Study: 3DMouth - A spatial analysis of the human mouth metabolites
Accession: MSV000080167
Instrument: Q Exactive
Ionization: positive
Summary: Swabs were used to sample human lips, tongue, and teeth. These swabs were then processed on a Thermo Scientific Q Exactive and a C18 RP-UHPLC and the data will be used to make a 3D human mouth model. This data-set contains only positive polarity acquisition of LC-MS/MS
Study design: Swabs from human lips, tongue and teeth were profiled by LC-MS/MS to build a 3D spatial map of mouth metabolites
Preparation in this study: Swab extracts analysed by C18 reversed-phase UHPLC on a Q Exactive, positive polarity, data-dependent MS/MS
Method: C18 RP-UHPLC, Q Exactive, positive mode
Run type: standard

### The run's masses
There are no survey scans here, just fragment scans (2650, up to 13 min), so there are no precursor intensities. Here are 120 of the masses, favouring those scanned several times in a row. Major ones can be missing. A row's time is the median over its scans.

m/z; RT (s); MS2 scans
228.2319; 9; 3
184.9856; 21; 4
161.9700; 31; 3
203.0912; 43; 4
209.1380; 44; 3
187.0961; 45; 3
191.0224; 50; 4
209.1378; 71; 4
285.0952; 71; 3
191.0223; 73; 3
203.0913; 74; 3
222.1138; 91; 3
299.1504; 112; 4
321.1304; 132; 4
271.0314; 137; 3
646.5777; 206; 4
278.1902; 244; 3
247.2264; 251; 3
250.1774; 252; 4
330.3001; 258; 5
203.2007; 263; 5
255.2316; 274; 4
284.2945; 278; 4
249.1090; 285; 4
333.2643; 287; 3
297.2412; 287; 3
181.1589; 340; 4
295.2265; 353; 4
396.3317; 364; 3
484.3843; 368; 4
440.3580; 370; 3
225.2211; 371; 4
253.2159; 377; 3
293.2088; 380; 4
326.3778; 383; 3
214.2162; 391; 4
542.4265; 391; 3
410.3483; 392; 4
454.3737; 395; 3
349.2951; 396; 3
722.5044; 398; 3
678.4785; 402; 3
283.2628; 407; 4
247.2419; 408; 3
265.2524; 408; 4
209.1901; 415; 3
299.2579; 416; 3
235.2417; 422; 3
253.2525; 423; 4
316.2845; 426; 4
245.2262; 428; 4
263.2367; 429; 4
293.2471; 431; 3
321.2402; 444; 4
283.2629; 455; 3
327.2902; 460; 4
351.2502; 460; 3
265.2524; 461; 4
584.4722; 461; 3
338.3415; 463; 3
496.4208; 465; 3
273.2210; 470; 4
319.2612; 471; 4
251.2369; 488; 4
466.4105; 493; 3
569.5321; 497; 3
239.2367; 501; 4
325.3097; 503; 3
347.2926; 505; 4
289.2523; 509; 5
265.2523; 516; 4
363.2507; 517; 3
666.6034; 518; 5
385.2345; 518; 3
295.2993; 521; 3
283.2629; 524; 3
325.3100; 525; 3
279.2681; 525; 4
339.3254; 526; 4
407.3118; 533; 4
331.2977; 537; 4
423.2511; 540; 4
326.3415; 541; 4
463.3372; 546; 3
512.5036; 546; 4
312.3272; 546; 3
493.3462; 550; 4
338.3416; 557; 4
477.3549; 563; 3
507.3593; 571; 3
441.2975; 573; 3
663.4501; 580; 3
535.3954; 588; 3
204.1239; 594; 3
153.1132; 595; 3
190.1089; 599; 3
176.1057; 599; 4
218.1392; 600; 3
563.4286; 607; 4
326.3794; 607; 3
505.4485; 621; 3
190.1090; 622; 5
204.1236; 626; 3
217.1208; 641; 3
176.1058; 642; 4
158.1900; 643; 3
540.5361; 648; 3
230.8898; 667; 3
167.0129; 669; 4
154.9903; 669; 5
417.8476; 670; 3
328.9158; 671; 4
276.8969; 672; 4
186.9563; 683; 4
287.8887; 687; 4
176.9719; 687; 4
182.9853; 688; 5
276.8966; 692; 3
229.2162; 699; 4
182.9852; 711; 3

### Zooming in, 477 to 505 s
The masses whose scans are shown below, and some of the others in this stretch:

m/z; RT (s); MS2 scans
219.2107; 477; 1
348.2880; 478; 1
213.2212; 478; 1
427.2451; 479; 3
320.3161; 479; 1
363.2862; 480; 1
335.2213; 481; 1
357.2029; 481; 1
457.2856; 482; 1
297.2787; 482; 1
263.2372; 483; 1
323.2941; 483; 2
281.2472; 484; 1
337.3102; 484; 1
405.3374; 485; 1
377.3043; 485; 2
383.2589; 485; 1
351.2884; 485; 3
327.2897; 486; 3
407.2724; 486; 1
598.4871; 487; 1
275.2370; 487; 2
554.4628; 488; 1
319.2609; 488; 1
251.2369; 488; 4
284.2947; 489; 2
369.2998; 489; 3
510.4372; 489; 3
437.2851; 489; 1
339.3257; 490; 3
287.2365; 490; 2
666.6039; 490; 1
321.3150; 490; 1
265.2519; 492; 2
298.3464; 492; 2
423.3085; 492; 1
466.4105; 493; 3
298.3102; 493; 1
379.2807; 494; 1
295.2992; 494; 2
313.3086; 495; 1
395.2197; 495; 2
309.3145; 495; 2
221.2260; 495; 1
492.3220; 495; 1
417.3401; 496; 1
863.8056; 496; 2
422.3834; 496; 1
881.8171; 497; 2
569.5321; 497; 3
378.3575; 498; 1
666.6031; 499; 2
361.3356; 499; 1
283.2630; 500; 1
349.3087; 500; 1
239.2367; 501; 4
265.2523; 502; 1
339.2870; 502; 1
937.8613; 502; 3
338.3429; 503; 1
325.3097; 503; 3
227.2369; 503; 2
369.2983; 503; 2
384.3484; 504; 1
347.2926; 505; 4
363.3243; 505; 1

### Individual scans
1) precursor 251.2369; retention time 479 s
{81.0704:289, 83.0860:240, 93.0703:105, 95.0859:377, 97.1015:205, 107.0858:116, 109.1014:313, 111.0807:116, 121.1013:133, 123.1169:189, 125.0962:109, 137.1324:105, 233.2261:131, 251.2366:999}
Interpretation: Ion formula C17H31O+; adduct and structure open.
Annotated peaks: m/z 251.2366 precursor; m/z 233.2261 C17H29+ (H2O lost); m/z 137.1324 C10H17+; m/z 125.0962 C8H13O+; m/z 121.1013 C9H13+; m/z 111.0807 C7H11O+; m/z 109.1014 C8H13+; m/z 107.0858 C8H11+; m/z 97.1015 C7H13+; m/z 95.0859 C7H11+; m/z 93.0703 C7H9+; m/z 83.0860 C6H11+; m/z 81.0704 C6H9+

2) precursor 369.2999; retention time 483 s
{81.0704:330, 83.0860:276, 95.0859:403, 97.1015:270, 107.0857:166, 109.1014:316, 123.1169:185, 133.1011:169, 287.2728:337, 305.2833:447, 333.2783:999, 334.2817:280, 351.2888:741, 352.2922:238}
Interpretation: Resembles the [M+H]+ spectrum of Nephromopsic acid (CCCCCCCCCCCCCC1OC(=O)C(C)C1C(=O)O, m/z 327.2530); the precursor differs by +C3H6. So [M+H]+ of C22H40O4. Probably C3H6 more (longer chain); the site is not known. Treat the relationship as a lead only.
Annotated peaks: m/z 351.2888 C22H39O3+ (H2O lost); m/z 333.2783 C22H37O2+ (2 H2O lost); m/z 305.2833 C21H37O+ (CH2O2 + H2O lost); m/z 287.2728 C21H35+; m/z 133.1011 C10H13+; m/z 109.1014 C8H13+; m/z 107.0857 C8H11+; m/z 97.1015 C7H13+; m/z 95.0859 C7H11+; m/z 83.0860 C6H11+; m/z 81.0704 C6H9+

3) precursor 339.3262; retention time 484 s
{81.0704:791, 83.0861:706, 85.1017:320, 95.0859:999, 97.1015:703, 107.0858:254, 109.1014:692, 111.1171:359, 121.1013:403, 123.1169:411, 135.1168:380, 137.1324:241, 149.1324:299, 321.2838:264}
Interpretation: Likely formula C22H42O2 ([M+H]+, ion C22H43O2+).
Annotated peaks: m/z 149.1324 C11H17+; m/z 137.1324 C10H17+; m/z 135.1168 C10H15+; m/z 121.1013 C9H13+; m/z 111.1171 C8H15+; m/z 109.1014 C8H13+; m/z 107.0858 C8H11+; m/z 97.1015 C7H13+; m/z 95.0859 C7H11+; m/z 85.1017 C6H13+; m/z 83.0861 C6H11+; m/z 81.0704 C6H9+

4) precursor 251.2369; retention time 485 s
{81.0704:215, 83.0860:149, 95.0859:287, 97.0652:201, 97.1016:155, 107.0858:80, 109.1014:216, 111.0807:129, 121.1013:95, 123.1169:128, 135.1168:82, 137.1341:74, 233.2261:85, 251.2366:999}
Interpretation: Ion formula C17H31O+; adduct and structure open.
Annotated peaks: m/z 251.2366 precursor; m/z 233.2261 C17H29+ (H2O lost); m/z 135.1168 C10H15+; m/z 121.1013 C9H13+; m/z 111.0807 C7H11O+; m/z 109.1014 C8H13+; m/z 107.0858 C8H11+; m/z 97.1016 C7H13+; m/z 97.0652 C6H9O+; m/z 95.0859 C7H11+; m/z 83.0860 C6H11+; m/z 81.0704 C6H9+

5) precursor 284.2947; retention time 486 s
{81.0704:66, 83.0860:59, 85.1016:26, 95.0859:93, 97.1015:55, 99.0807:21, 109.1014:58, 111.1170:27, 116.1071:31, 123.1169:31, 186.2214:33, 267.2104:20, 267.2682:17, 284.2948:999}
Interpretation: Ion formula C18H38NO+; adduct and structure open.
Annotated peaks: m/z 284.2948 precursor; m/z 267.2682 C18H35O+ (NH3 lost); m/z 186.2214 C12H28N+ (C6H10O lost); m/z 116.1071 C6H14NO+; m/z 111.1170 C8H15+; m/z 109.1014 C8H13+; m/z 99.0807 C6H11O+; m/z 97.1015 C7H13+; m/z 95.0859 C7H11+; m/z 85.1016 C6H13+; m/z 83.0860 C6H11+; m/z 81.0704 C6H9+

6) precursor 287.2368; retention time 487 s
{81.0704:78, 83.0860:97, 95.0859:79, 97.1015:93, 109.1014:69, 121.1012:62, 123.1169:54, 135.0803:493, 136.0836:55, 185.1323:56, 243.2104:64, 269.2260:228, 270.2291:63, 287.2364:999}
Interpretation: Ion formula C20H31O+; adduct and structure open.
Annotated peaks: m/z 287.2364 precursor; m/z 269.2260 C20H29+ (H2O lost); m/z 243.2104 C18H27+ (C2H4O lost); m/z 185.1323 C14H17+; m/z 135.0803 C9H11O+; m/z 121.1012 C9H13+; m/z 109.1014 C8H13+; m/z 97.1015 C7H13+; m/z 95.0859 C7H11+; m/z 83.0860 C6H11+; m/z 81.0704 C6H9+

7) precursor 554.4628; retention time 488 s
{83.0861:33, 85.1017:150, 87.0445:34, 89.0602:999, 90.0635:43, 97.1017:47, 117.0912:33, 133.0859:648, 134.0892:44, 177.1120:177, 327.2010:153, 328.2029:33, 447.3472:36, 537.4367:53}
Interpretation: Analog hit: Polidocanol | CCCCCCCCCCCCOCCOCCOCCOCCOCCOCCOCCOCCOCCO | [M+NH4]+ | delta -46.0055 | -CH2O2. That gives C29H60O8 ([M+NH4]+). The scaffold is a hypothesis.
Annotated peaks: m/z 537.4367 C29H61O8+ (NH3 lost); m/z 327.2010 C14H31O8+; m/z 117.0912 C6H13O2+; m/z 97.1017 C7H13+; m/z 87.0445 C4H7O2+; m/z 85.1017 C6H13+; m/z 83.0861 C6H11+

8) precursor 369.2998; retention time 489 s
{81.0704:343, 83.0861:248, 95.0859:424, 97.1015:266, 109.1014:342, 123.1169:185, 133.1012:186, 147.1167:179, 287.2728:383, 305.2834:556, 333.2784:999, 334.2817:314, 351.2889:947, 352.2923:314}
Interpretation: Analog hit: Nephromopsic acid | CCCCCCCCCCCCCC1OC(=O)C(C)C1C(=O)O | [M+H]+ | delta +42.0470 | +C3H6. So [M+H]+ of C22H40O4. Treat the relationship as a lead only.
Annotated peaks: m/z 351.2889 C22H39O3+ (H2O lost); m/z 333.2784 C22H37O2+ (2 H2O lost); m/z 305.2834 C21H37O+ (CH2O2 + H2O lost); m/z 287.2728 C21H35+; m/z 147.1167 C11H15+; m/z 133.1012 C10H13+; m/z 109.1014 C8H13+; m/z 97.1015 C7H13+; m/z 95.0859 C7H11+; m/z 83.0861 C6H11+; m/z 81.0704 C6H9+

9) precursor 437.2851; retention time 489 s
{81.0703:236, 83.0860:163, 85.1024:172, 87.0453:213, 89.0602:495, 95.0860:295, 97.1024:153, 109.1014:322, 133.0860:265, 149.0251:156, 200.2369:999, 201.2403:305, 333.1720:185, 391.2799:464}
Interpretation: Losses from the precursor: CH2O2 to 391.2799. Candidate ion formulas, none certain: C20H41N2O8+, score 0.68. Top candidate: [M+H]+ of C20H40N2O8. If C20H41N2O8+: peaks explained: 391.2799 C19H39N2O6+, 200.2369 C13H30N+, 133.0860 C6H13O3+, 109.1014 C8H13+, 95.0860 C7H11+, 89.0602 C4H9O2+, 83.0860 C6H11+, 81.0703 C6H9+. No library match.

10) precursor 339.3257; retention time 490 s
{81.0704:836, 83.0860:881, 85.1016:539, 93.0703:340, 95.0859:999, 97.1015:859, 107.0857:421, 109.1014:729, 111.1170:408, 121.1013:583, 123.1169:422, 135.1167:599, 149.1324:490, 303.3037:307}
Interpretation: A weak lead: FA 18:1 ester of butanol, C22H42O2, [M+H]+.
Annotated peaks: m/z 149.1324 C11H17+; m/z 135.1167 C10H15+; m/z 121.1013 C9H13+; m/z 111.1170 C8H15+; m/z 109.1014 C8H13+; m/z 107.0857 C8H11+; m/z 97.1015 C7H13+; m/z 95.0859 C7H11+; m/z 93.0703 C7H9+; m/z 85.1016 C6H13+; m/z 83.0860 C6H11+; m/z 81.0704 C6H9+

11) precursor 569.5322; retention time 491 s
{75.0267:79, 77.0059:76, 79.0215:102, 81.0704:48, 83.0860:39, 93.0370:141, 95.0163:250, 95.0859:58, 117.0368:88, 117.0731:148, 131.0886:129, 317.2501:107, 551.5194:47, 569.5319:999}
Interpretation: Low-mass fragments fit 95.0859 C7H11+, 83.0860 C6H11+, 81.0704 C6H9+. Candidate ion formulas, none certain: C36H73O2S+, score 0.15. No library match.

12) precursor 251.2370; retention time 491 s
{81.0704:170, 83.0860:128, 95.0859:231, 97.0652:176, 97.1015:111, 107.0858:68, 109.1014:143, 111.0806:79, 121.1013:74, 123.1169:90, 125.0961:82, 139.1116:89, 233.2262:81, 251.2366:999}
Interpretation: Ion formula C17H31O+; adduct and structure open.
Annotated peaks: m/z 251.2366 precursor; m/z 233.2262 C17H29+ (H2O lost); m/z 139.1116 C9H15O+; m/z 125.0961 C8H13O+; m/z 121.1013 C9H13+; m/z 111.0806 C7H11O+; m/z 109.1014 C8H13+; m/z 107.0858 C8H11+; m/z 97.1015 C7H13+; m/z 97.0652 C6H9O+; m/z 95.0859 C7H11+; m/z 83.0860 C6H11+; m/z 81.0704 C6H9+

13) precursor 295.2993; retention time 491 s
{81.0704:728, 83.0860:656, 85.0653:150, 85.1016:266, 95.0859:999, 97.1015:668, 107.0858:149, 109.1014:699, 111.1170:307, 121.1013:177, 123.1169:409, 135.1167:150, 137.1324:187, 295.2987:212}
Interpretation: Ion formula C20H39O+; adduct and structure open.
Annotated peaks: m/z 295.2987 precursor; m/z 137.1324 C10H17+; m/z 135.1167 C10H15+; m/z 121.1013 C9H13+; m/z 111.1170 C8H15+; m/z 109.1014 C8H13+; m/z 107.0858 C8H11+; m/z 97.1015 C7H13+; m/z 95.0859 C7H11+; m/z 85.1016 C6H13+; m/z 85.0653 C5H9O+; m/z 83.0860 C6H11+; m/z 81.0704 C6H9+

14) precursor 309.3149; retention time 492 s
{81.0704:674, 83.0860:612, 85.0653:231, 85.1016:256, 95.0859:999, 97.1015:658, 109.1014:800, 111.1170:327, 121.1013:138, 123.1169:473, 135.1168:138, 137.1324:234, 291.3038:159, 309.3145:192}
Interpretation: Ion formula C21H41O+; adduct and structure open.
Possible structures for C21H40O [M+H]+ (probability): 18% henicos-6-en-2-one, CCCCCCCCCCCCCCC=CCCCC(C)=O; 4% henicos-6-en-11-one, CCCCCC=CCCCC(=O)CCCCCCCCCC; 78% not listed
Annotated peaks: m/z 309.3145 precursor; m/z 137.1324 C10H17+; m/z 135.1168 C10H15+; m/z 121.1013 C9H13+; m/z 111.1170 C8H15+; m/z 109.1014 C8H13+; m/z 97.1015 C7H13+; m/z 95.0859 C7H11+; m/z 85.1016 C6H13+; m/z 85.0653 C5H9O+; m/z 83.0860 C6H11+; m/z 81.0704 C6H9+

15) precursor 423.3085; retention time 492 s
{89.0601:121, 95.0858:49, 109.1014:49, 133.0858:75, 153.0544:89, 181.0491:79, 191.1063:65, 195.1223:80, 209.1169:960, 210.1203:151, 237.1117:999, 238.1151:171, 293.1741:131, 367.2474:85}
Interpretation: Likely formula C25H42O5 ([M+H]+, ion C25H43O5+).
Annotated peaks: m/z 367.2474 C21H35O5+ (C4H8 lost); m/z 293.1741 C17H25O4+; m/z 237.1117 C13H17O4+; m/z 209.1169 C12H17O3+; m/z 195.1223 C8H19O5+; m/z 191.1063 C12H15O2+; m/z 181.0491 C9H9O4+; m/z 153.0544 C8H9O3+; m/z 109.1014 C8H13+; m/z 95.0858 C7H11+

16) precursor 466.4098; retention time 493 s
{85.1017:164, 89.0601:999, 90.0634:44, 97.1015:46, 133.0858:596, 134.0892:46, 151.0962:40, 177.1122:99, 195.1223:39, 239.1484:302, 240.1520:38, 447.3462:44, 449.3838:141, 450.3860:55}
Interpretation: [M+NH4]+ of C25H52O6; a weak lead is CCCCCCCCCCCCCCCOCCOCCOCCOCCOCCO or something close to it.
Annotated peaks: m/z 449.3838 C25H53O6+ (NH3 lost); m/z 239.1484 C10H23O6+; m/z 97.1015 C7H13+; m/z 85.1017 C6H13+

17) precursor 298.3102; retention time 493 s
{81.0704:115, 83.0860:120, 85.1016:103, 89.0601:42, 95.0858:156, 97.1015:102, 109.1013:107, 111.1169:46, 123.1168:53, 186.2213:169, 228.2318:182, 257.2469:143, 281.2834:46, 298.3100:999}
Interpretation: Likely amylamine-C14:0, CCCCCCCCCCCCCC(=O)NCCCCC or a close isomer (C19H39NO, [M+H]+). Likely class: Fatty Acyls.
Annotated peaks: m/z 298.3100 precursor; m/z 281.2834 C19H37O+ (NH3 lost); m/z 228.2318 C14H30NO+ (C5H10 lost); m/z 186.2213 C12H28N+; m/z 111.1169 C8H15+; m/z 109.1013 C8H13+; m/z 97.1015 C7H13+; m/z 95.0858 C7H11+; m/z 85.1016 C6H13+; m/z 83.0860 C6H11+; m/z 81.0704 C6H9+

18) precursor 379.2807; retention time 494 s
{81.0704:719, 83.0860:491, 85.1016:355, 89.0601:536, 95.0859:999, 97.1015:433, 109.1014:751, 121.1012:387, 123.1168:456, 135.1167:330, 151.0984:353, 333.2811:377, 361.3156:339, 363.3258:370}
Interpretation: Low-mass fragments fit 151.0984 C7H11N4+, 135.1167 C10H15+, 121.1012 C9H13+, 109.1014 C8H13+, 97.1015 C7H13+, 95.0859 C7H11+, 89.0601 C4H9O2+, 85.1016 C6H13+, 83.0860 C6H11+, 81.0704 C6H9+. Commonly read as 89.0601 (polyethylene glycol unit), though other structures fit. Formula: undetermined. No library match.

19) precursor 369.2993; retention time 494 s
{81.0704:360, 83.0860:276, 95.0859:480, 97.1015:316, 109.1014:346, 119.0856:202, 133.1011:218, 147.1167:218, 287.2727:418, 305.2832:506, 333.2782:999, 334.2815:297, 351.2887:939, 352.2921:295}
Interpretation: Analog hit: Nephromopsic acid | CCCCCCCCCCCCCC1OC(=O)C(C)C1C(=O)O | [M+H]+ | delta +42.0470 | +C3H6. That gives C22H40O4 ([M+H]+). The link is tentative.
Annotated peaks: m/z 351.2887 C22H39O3+ (H2O lost); m/z 333.2782 C22H37O2+ (2 H2O lost); m/z 305.2832 C21H37O+ (CH2O2 + H2O lost); m/z 287.2727 C21H35+; m/z 147.1167 C11H15+; m/z 133.1011 C10H13+; m/z 119.0856 C9H11+; m/z 109.1014 C8H13+; m/z 97.1015 C7H13+; m/z 95.0859 C7H11+; m/z 83.0860 C6H11+; m/z 81.0704 C6H9+

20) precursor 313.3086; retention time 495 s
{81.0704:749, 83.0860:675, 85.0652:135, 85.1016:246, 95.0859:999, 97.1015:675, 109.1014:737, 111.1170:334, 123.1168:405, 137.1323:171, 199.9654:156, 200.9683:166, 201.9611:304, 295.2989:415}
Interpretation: Likely formula C20H40O2 ([M+H]+, ion C20H41O2+).
Annotated peaks: m/z 295.2989 C20H39O+ (H2O lost); m/z 137.1323 C10H17+; m/z 111.1170 C8H15+; m/z 109.1014 C8H13+; m/z 97.1015 C7H13+; m/z 95.0859 C7H11+; m/z 85.1016 C6H13+; m/z 85.0652 C5H9O+; m/z 83.0860 C6H11+; m/z 81.0704 C6H9+

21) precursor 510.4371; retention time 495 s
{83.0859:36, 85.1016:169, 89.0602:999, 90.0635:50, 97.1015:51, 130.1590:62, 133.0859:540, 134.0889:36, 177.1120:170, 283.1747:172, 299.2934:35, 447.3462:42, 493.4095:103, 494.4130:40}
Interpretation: [M+NH4]+ of C27H56O7; a weak lead is CCCCCCCCCCCCCCCOCCOCCOCCOCCOCCOCCO or something close to it.
Annotated peaks: m/z 493.4095 C27H57O7+ (NH3 lost); m/z 283.1747 C12H27O7+; m/z 97.1015 C7H13+; m/z 85.1016 C6H13+

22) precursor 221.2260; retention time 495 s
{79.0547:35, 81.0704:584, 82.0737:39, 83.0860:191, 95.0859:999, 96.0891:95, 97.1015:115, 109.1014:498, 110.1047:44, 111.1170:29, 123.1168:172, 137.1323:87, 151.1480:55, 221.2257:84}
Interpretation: Ion formula C16H29+; adduct and structure open.
Annotated peaks: m/z 221.2257 precursor; m/z 151.1480 C11H19+ (C5H10 lost); m/z 137.1323 C10H17+ (C6H12 lost); m/z 109.1014 C8H13+; m/z 97.1015 C7H13+; m/z 95.0859 C7H11+; m/z 83.0860 C6H11+; m/z 81.0704 C6H9+

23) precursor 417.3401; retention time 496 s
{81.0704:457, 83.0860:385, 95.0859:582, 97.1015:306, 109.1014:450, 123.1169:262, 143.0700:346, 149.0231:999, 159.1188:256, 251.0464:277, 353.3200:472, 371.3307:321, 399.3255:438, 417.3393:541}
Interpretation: Low-mass fragments fit 109.1014 C8H13+, 97.1015 C7H13+, 95.0859 C7H11+, 83.0860 C6H11+, 81.0704 C6H9+. Formula: undetermined. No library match.

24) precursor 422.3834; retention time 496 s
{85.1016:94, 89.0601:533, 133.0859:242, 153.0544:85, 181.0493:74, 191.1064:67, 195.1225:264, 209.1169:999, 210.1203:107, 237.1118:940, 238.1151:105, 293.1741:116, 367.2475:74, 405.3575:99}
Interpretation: Likely formula C23H48O5 ([M+NH4]+, ion C23H52NO5+).

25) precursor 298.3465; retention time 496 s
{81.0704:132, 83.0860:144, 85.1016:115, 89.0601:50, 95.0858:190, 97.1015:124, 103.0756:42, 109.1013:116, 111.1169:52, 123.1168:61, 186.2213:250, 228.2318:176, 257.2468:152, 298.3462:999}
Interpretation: Ion formula probably C20H44N+.

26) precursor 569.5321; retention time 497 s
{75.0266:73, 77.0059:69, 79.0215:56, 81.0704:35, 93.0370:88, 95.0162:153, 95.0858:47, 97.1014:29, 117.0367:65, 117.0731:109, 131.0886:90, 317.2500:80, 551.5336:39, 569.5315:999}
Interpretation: Low-mass fragments fit 97.1014 C7H13+, 95.0858 C7H11+, 81.0704 C6H9+. Formula: undetermined. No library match.

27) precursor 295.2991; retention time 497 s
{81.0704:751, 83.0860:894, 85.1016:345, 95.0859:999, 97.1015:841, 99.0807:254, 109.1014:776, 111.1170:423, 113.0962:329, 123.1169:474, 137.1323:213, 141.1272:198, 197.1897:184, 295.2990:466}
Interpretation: Elutes with scan 20, and the two masses fit one molecule, C20H40O2, as [M+H]+ there and [M+H-H2O]+ here. So this ion is probably C20H39O+.
Annotated peaks: m/z 295.2990 precursor; m/z 197.1897 C13H25O+ (C7H14 lost); m/z 141.1272 C9H17O+; m/z 137.1323 C10H17+; m/z 113.0962 C7H13O+; m/z 111.1170 C8H15+; m/z 109.1014 C8H13+; m/z 99.0807 C6H11O+; m/z 97.1015 C7H13+; m/z 95.0859 C7H11+; m/z 85.1016 C6H13+; m/z 83.0860 C6H11+; m/z 81.0704 C6H9+

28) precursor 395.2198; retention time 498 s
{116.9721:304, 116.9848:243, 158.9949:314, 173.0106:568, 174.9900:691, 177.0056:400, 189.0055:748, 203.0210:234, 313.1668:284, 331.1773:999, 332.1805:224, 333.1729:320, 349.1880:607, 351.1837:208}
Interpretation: Formula: undetermined. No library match.

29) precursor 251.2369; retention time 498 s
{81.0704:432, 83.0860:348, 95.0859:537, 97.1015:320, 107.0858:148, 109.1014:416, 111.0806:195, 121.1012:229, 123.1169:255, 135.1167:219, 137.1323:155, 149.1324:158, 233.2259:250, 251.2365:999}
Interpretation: Ion formula C17H31O+; adduct and structure open.
Annotated peaks: m/z 251.2365 precursor; m/z 233.2259 C17H29+ (H2O lost); m/z 149.1324 C11H17+; m/z 137.1323 C10H17+; m/z 135.1167 C10H15+; m/z 121.1012 C9H13+; m/z 111.0806 C7H11O+; m/z 109.1014 C8H13+; m/z 107.0858 C8H11+; m/z 97.1015 C7H13+; m/z 95.0859 C7H11+; m/z 83.0860 C6H11+; m/z 81.0704 C6H9+

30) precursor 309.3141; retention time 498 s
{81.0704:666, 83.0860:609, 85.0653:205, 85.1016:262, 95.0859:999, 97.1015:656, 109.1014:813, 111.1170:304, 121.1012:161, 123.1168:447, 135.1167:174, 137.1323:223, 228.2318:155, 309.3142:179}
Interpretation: Ion formula C21H41O+; adduct and structure open.
Annotated peaks: m/z 309.3142 precursor; m/z 137.1323 C10H17+; m/z 135.1167 C10H15+; m/z 121.1012 C9H13+; m/z 111.1170 C8H15+; m/z 109.1014 C8H13+; m/z 97.1015 C7H13+; m/z 95.0859 C7H11+; m/z 85.1016 C6H13+; m/z 85.0653 C5H9O+; m/z 83.0860 C6H11+; m/z 81.0704 C6H9+

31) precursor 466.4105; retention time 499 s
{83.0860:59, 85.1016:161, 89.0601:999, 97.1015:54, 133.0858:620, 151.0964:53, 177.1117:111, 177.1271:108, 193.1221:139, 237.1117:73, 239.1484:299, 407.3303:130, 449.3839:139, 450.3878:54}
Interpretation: [M+NH4]+ of C25H52O6; a weak lead is CCCCCCCCCCCCCCCOCCOCCOCCOCCOCCO or something close to it. Likely class: Organooxygen compounds.
Annotated peaks: m/z 449.3839 C25H53O6+ (NH3 lost); m/z 239.1484 C10H23O6+; m/z 193.1221 C12H17O2+; m/z 177.1271 C12H17O+; m/z 151.0964 C6H15O4+; m/z 97.1015 C7H13+; m/z 85.1016 C6H13+; m/z 83.0860 C6H11+

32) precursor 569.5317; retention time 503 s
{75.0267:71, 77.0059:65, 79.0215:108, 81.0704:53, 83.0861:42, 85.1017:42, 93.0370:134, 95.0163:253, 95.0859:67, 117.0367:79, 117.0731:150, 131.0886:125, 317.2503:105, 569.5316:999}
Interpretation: Low-mass fragments fit 95.0859 C7H11+, 85.1017 C6H13+, 83.0861 C6H11+, 81.0704 C6H9+. Formula: undetermined. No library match.

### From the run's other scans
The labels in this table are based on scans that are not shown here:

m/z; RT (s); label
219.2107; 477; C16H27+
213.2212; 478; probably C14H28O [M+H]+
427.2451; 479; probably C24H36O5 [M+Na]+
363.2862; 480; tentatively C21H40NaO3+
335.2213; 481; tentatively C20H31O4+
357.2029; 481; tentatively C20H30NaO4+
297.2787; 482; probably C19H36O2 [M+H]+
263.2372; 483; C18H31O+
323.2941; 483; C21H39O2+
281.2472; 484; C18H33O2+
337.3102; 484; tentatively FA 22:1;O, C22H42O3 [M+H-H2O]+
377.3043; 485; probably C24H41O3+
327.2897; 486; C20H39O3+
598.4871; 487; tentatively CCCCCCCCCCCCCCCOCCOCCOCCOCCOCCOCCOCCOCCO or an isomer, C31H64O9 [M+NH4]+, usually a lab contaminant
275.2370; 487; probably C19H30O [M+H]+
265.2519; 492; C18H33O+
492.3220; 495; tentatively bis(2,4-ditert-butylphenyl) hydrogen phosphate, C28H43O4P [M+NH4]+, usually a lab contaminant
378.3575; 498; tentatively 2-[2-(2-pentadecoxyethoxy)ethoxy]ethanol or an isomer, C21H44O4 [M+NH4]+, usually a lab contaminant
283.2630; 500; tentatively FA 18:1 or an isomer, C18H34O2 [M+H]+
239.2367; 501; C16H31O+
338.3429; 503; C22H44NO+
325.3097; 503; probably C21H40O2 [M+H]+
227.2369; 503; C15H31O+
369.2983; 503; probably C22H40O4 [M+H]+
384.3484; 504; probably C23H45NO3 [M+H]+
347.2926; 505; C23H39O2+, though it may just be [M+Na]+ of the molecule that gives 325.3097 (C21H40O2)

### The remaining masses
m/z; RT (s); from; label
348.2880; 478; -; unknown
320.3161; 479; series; likely a PEG-type polymer or detergent, in a series with steps of C2H4O
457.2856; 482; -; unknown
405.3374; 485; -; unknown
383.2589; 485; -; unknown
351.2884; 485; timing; probably [M+H-H2O]+ of the molecule that gives 369.2998 (C22H40O4)
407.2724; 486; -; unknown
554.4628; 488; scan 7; probably C29H60O8 [M+NH4]+, in a PEG-type series, so probably a contaminant
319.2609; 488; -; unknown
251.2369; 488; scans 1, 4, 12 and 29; C17H31O+
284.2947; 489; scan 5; C18H38NO+
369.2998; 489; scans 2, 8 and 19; probably C22H40O4 [M+H]+
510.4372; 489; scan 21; tentatively CCCCCCCCCCCCCCCOCCOCCOCCOCCOCCOCCO or an isomer, C27H56O7 [M+NH4]+, usually a lab contaminant
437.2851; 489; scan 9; unknown
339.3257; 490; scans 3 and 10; tentatively FA 18:1 ester of butanol, C22H42O2 [M+H]+
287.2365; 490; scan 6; C20H31O+
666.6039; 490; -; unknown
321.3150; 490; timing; probably [M+H-H2O]+ of the molecule that gives 339.3257 (tentatively FA 18:1 ester of butanol)
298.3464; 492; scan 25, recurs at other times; tentatively C20H44N+ (perhaps background, or a peak's tail)
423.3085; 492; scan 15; probably C25H42O5 [M+H]+
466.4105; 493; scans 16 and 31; tentatively CCCCCCCCCCCCCCCOCCOCCOCCOCCOCCO or an isomer, C25H52O6 [M+NH4]+, usually a lab contaminant
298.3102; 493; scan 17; likely amylamine-C14:0 or an isomer, C19H39NO [M+H]+
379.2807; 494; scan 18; unknown
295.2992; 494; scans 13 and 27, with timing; probably [M+H-H2O]+ of the molecule that gives 313.3086 (C20H40O2)
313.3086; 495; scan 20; probably C20H40O2 [M+H]+
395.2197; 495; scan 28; unknown
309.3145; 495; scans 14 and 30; C21H41O+
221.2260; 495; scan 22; C16H29+
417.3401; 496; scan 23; unknown
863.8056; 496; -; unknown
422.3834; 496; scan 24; probably C23H48O5 [M+NH4]+, in a PEG-type series, so probably a contaminant
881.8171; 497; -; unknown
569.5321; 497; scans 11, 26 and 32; unknown
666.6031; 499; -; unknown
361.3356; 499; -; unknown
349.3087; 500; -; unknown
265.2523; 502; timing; probably [M+H-H2O]+ of the molecule that gives 283.2630 (tentatively FA 18:1 or an isomer)
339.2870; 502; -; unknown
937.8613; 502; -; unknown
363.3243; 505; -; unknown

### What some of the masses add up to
- At 489 s, 2 masses probably come from one molecule, C22H40O4: 369.2998 [M+H]+ and 351.2884 [M+H-H2O]+.
- At 490 s, 2 masses probably come from one molecule, tentatively FA 18:1 ester of butanol (C22H42O2): 339.3257 [M+H]+ and 321.3150 [M+H-H2O]+.
- At 495 s, 2 masses probably come from one molecule, C20H40O2: 313.3086 [M+H]+ and 295.2992 [M+H-H2O]+.
- At 500 s, 2 masses probably come from one molecule, tentatively FA 18:1 or an isomer (C18H34O2): 283.2630 [M+H]+ and 265.2523 [M+H-H2O]+.